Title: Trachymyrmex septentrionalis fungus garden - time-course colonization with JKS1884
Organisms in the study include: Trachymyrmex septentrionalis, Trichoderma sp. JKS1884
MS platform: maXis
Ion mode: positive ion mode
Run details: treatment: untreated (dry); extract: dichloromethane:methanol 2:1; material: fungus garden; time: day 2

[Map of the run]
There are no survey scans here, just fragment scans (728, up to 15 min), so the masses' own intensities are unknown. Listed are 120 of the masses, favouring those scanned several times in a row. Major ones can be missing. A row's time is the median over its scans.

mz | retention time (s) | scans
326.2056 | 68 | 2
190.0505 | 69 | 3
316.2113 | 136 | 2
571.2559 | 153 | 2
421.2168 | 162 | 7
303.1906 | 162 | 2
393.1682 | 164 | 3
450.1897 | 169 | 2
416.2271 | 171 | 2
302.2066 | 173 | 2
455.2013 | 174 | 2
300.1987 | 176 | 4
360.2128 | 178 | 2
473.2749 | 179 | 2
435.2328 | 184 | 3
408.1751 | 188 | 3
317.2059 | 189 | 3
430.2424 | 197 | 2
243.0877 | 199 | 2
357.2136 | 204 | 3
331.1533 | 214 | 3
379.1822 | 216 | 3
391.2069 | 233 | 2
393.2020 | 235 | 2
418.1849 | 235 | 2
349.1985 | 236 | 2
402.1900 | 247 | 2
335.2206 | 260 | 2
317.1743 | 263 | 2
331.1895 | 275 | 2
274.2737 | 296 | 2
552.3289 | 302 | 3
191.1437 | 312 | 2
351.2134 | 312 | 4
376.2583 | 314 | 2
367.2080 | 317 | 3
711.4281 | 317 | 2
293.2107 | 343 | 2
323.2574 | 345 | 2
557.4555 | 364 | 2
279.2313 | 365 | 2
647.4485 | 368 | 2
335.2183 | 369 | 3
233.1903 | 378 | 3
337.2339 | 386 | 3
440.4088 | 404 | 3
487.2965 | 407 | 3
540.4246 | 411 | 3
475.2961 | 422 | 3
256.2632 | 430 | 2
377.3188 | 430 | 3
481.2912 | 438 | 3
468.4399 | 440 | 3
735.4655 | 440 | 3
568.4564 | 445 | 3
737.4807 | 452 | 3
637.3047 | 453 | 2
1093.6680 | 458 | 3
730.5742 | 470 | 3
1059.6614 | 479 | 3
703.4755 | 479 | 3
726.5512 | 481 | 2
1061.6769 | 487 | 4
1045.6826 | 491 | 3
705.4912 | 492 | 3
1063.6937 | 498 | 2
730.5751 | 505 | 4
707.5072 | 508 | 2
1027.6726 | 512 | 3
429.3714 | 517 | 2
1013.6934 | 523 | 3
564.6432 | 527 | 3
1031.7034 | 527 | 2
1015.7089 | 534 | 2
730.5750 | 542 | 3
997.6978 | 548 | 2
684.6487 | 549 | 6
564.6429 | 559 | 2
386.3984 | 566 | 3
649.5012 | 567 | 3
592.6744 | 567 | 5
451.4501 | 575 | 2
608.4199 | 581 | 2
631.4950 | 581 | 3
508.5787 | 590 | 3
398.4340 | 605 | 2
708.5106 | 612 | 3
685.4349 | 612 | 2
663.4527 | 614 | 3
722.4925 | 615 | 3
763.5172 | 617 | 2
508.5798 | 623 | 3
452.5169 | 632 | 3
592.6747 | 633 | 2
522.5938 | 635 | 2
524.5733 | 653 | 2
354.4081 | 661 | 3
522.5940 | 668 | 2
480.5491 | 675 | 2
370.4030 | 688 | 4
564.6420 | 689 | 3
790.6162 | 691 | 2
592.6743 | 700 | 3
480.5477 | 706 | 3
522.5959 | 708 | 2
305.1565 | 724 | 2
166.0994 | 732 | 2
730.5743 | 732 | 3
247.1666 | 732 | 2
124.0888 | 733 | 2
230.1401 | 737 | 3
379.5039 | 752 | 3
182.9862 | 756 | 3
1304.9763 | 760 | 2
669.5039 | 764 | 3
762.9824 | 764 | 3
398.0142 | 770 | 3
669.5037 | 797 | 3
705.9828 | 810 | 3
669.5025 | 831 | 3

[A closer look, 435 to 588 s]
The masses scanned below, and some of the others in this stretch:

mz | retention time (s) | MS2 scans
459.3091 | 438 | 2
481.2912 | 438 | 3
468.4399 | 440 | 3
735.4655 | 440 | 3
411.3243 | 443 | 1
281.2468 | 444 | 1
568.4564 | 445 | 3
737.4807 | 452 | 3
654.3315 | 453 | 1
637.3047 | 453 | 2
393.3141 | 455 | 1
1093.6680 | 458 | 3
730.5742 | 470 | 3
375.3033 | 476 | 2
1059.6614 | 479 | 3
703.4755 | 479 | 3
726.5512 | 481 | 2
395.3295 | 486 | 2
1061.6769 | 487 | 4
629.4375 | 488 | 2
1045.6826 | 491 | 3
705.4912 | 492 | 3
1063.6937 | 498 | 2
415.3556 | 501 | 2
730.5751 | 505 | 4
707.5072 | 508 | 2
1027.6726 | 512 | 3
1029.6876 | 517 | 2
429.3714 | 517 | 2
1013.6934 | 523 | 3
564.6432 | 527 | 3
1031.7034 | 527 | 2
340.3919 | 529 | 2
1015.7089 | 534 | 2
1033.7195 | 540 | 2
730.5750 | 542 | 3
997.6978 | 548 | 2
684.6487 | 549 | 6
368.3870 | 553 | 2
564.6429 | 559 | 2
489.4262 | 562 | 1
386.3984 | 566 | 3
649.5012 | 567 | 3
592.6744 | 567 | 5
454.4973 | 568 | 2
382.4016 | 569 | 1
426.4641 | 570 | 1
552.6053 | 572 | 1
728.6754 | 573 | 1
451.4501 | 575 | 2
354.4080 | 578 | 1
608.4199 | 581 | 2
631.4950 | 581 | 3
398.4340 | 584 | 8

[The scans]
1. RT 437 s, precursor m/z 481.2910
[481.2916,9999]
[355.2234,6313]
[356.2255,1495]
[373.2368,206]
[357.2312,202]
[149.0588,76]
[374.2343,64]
Tentative composition C28H42NaO5+. This scan alone may not settle the call.

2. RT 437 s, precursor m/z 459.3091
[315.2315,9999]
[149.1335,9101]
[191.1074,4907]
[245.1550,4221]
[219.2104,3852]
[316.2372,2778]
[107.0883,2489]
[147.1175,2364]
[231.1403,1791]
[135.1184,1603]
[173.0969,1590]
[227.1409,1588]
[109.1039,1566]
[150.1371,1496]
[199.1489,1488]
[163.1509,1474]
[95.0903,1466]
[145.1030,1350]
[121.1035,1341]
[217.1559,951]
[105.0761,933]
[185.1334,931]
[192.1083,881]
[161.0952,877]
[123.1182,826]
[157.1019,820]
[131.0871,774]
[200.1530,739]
Likely formula C28H42O5 ([M+H]+, ion C28H43O5+).
Fragment ions: m/z 123.1182 C9H15+; m/z 131.0871 C10H11+; m/z 135.1184 C10H15+; m/z 145.1030 C11H13+; m/z 147.1175 C11H15+; m/z 149.1335 C11H17+; m/z 157.1019 C12H13+; m/z 173.0969 C12H13O+; m/z 185.1334 C14H17+; m/z 191.1074 C12H15O2+; m/z 199.1489 C15H19+; m/z 219.2104 C16H27+; m/z 231.1403 C15H19O2+; m/z 245.1550 C16H21O2+; m/z 315.2315 C21H31O2+ loss of C7H12O3
Possible structures for C28H42O5 [M+H]+ (probability): 0.19 Chaxine B, CC(C)C(C)C=CC(C)C1CCC2C(=CC(=O)OC3(C)CCC(O)CC3=O)C(=O)CCC21C; 0.81 something else

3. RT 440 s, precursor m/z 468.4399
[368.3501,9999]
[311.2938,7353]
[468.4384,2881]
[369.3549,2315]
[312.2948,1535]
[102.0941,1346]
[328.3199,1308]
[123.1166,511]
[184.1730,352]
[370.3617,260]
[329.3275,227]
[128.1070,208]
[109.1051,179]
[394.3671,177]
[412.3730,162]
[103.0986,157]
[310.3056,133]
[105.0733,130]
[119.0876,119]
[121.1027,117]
Ion formula C29H58NO3+; adduct and structure open. This scan alone may not settle the call.

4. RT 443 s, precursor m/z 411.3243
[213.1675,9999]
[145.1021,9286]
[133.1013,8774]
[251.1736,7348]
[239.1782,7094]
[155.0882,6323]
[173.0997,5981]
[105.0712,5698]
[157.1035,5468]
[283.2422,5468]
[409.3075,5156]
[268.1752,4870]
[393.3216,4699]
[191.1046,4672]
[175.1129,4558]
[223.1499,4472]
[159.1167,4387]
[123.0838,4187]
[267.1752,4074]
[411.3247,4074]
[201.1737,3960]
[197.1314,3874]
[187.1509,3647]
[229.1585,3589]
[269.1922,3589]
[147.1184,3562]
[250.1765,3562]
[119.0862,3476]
Tentative composition C28H43O2+.

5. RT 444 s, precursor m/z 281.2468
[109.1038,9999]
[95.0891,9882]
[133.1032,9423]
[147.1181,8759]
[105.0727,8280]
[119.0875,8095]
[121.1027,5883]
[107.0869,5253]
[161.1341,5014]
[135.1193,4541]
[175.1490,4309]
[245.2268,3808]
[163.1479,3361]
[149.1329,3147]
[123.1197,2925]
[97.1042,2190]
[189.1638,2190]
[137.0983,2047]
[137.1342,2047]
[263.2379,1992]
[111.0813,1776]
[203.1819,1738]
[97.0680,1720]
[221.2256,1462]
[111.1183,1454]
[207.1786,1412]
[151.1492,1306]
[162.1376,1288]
Ion formula C18H33O2+; adduct and structure open. This scan alone may not settle the call. Some main peaks are unassigned, so the spectrum may be mixed.

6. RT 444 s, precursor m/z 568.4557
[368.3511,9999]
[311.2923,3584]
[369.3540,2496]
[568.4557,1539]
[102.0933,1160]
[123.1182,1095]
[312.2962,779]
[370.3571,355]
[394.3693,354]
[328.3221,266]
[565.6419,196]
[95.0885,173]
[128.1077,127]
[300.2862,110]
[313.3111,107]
Tentative composition C33H62NO6+. This scan alone may not settle the call.

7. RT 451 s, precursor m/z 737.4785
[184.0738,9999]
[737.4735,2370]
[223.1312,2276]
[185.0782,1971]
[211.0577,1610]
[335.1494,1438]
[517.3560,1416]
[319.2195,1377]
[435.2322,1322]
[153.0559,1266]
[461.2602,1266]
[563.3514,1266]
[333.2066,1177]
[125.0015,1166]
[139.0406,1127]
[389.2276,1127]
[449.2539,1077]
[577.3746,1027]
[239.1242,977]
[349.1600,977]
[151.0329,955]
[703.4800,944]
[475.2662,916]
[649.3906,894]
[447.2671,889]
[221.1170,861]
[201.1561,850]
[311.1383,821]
Low-mass fragments fit 153.0559 C8H9O3+, 139.0406 C7H7O3+.

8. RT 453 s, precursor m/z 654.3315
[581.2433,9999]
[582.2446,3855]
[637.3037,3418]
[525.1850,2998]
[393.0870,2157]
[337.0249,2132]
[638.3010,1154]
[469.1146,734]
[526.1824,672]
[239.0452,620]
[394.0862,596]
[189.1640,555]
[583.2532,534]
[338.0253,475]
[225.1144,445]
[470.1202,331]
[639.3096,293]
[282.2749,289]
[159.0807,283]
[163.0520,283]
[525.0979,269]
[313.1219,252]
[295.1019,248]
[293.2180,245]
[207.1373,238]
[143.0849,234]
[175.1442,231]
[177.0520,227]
Tentative composition C33H54NO8P2+. This scan alone may not settle the call.
Fragment ions: m/z 189.1640 C14H21+; m/z 225.1144 C12H17O4+; m/z 239.0452 C4H17O7P2+; m/z 337.0249 C11H15O8P2+; m/z 393.0870 C15H23O8P2+; m/z 394.0862 C14H22NO8P2+; m/z 525.1850 C25H35O8P2+ loss of C8H19N; m/z 581.2433 C29H43O8P2+ loss of C4H11N; m/z 638.3010 C32H50NO8P2+ loss of CH4

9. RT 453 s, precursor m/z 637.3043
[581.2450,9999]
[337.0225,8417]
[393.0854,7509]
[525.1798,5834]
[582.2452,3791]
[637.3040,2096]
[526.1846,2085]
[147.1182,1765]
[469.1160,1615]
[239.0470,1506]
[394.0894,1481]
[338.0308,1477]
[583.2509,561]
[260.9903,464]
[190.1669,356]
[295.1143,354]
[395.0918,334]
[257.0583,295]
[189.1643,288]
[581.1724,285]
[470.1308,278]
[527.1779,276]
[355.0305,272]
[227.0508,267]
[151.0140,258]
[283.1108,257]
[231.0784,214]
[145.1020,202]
Tentative composition C33H51O8P2+.

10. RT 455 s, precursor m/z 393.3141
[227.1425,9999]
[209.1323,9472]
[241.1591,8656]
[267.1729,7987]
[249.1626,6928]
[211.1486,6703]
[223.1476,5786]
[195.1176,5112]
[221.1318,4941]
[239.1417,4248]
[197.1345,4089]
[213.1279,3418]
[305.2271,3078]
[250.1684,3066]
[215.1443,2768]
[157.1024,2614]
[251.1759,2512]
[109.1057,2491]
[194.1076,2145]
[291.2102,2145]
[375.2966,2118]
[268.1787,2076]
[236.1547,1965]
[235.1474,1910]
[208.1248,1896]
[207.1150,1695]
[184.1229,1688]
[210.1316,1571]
Tentative composition C28H41O+. This scan alone may not settle the call.

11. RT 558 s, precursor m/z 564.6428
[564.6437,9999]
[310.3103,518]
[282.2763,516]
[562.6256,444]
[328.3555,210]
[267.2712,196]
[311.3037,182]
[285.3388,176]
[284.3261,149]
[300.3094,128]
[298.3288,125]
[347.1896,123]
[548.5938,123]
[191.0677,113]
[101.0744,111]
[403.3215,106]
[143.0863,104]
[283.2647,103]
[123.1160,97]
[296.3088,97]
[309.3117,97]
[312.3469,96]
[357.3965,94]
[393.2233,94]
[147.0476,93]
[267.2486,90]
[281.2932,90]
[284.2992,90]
Tentative composition C39H82N+.

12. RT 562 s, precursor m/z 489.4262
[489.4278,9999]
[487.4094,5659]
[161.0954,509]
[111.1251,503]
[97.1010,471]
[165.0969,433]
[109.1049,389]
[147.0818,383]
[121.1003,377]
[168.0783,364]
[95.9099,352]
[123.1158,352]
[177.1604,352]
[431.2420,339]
Tentative composition C30H58NaO3+. Another ion of the same compound would help confirm this.

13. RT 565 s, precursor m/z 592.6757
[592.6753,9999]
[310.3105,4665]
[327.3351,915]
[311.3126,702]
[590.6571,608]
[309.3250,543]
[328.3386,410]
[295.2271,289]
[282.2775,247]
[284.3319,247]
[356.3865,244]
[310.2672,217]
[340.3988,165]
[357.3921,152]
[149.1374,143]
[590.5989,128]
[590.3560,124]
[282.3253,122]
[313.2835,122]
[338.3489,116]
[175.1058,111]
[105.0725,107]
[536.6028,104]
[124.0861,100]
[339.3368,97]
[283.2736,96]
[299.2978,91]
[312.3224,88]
Tentative composition C41H86N+.

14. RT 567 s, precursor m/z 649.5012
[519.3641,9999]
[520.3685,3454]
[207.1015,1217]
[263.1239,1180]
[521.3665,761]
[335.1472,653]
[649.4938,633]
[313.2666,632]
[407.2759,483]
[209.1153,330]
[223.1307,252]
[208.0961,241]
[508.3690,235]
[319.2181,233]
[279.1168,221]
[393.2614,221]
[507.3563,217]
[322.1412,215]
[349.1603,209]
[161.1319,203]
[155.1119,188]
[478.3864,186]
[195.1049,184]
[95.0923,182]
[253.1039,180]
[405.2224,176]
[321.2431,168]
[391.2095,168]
Tentative composition C37H70NaO7+. This scan alone may not settle the call.

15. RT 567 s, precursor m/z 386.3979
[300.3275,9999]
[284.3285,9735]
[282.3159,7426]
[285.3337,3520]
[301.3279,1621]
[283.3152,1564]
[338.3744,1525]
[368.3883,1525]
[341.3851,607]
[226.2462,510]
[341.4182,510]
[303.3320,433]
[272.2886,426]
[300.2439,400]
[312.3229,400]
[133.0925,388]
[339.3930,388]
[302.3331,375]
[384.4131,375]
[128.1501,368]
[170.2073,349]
Tentative composition C24H52NO2+. Another ion of the same compound would help confirm this.
Fragment ions: m/z 282.3159 C19H40N+ loss of C5H12O2; m/z 300.3275 C19H42NO+ loss of C5H10O; m/z 368.3883 C24H50NO+ loss of H2O

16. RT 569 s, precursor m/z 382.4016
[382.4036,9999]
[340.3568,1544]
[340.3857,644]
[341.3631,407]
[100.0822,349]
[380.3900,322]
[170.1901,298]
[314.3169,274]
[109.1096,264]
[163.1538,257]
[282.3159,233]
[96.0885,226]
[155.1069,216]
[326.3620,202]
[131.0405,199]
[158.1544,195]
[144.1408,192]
Tentative composition C25H52NO+. This scan alone may not settle the call.

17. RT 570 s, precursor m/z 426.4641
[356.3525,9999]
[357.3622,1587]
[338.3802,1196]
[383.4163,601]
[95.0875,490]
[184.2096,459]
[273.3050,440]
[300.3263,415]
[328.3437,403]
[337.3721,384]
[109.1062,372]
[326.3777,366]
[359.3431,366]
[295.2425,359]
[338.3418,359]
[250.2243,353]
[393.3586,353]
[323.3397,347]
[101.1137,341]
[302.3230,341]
Tentative composition C28H60NO+. This scan alone may not settle the call. Some main peaks are unassigned, so the spectrum may be mixed.

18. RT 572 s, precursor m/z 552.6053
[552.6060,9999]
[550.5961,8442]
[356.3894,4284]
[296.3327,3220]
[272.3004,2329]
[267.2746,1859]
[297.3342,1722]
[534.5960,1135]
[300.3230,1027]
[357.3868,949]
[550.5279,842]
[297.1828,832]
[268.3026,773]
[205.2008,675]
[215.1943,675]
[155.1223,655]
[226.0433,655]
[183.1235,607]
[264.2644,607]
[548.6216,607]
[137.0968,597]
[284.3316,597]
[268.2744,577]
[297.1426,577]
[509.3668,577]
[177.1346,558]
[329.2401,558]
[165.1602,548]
Tentative formulas, best first: C37H78NO+, score 0.63. If right, neutral C37H77NO, [M+H]+. Under C37H78NO+: assigned ions: 356.3894 C23H50NO+, 296.3327 C20H42N+, 284.3316 C19H42N+, 268.3026 C18H38N+.

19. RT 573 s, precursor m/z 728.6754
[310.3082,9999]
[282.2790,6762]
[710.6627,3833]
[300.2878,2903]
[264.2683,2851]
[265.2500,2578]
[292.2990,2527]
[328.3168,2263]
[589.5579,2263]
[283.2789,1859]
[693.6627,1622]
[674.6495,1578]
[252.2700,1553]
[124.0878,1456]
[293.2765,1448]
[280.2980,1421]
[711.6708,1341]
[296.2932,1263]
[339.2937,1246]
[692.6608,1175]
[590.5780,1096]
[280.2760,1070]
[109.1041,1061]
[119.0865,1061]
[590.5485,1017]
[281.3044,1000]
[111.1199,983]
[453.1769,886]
Mass differences fit 2 H2O to 692.6608, 3 H2O to 674.6495. Low-mass fragments fit 119.0865 C9H11+.

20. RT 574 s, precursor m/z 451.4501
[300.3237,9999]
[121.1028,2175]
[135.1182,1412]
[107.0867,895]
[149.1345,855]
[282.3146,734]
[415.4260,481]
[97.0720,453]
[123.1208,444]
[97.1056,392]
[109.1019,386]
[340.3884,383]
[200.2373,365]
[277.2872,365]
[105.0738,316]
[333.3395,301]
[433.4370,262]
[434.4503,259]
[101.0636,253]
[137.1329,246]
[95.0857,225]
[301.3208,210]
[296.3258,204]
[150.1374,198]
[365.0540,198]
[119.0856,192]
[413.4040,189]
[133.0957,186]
Tentative composition C30H59O2+. This scan alone may not settle the call. Some main peaks are unassigned, so the spectrum may be mixed.

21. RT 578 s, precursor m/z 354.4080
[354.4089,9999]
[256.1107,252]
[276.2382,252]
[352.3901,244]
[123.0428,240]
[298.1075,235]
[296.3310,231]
Tentative composition C24H52N+.

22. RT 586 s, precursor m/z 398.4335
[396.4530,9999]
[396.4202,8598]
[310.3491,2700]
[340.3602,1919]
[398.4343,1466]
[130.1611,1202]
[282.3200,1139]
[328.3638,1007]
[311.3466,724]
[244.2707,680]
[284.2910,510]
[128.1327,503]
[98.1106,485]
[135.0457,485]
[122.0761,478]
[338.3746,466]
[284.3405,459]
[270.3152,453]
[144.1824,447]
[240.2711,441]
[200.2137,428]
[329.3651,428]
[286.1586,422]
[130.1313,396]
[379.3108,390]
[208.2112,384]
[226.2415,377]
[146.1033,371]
Tentative composition C26H56NO+. This scan alone may not settle the call.

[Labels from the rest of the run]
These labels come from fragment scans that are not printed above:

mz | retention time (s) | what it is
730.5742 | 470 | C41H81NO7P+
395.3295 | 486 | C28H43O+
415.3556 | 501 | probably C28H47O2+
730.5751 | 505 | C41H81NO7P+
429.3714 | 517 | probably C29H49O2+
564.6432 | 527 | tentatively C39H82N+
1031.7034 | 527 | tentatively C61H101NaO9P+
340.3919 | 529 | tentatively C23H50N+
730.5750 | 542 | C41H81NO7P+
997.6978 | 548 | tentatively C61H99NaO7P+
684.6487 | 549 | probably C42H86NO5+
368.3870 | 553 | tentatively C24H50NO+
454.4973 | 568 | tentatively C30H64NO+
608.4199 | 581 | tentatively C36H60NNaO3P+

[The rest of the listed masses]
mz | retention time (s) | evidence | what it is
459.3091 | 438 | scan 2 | probably C28H42O5 [M+H]+
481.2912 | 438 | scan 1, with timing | probably [M+Na]+ of the molecule that gives 459.3091 (C28H42O5)
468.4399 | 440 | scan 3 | probably C29H58NO3+
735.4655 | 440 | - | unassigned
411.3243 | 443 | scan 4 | tentatively C28H43O2+
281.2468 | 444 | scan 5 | probably C18H33O2+ (the spectrum may be mixed)
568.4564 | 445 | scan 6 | tentatively C33H62NO6+
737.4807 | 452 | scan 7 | unassigned
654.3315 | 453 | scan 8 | tentatively C33H54NO8P2+
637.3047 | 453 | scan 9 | tentatively C33H51O8P2+
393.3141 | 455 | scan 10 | tentatively C28H41O+
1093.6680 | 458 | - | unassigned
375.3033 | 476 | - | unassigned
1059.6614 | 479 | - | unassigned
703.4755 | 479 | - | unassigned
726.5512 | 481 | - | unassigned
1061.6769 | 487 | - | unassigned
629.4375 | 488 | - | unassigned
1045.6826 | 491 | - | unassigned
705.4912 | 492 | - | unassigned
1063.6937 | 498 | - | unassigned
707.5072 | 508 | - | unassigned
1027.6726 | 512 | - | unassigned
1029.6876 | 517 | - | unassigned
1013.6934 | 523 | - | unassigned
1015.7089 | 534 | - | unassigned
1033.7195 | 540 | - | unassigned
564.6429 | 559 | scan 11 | tentatively C39H82N+
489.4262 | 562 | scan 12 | tentatively C30H58NaO3+
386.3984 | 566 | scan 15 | tentatively C24H52NO2+
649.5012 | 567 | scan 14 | tentatively C37H70NaO7+
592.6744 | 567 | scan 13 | tentatively C41H86N+
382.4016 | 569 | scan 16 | tentatively C25H52NO+
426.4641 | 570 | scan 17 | tentatively C28H60NO+ (the spectrum may be mixed)
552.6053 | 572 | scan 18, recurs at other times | unassigned (perhaps background, or a peak's tail)
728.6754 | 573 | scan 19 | unassigned
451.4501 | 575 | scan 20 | tentatively C30H59O2+ (the spectrum may be mixed)
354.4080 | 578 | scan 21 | tentatively C24H52N+
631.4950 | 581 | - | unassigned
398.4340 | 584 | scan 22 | tentatively C26H56NO+

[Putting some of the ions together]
- At 438 s, 2 masses probably come from one molecule, C28H42O5: 459.3091 [M+H]+ and 481.2912 [M+Na]+.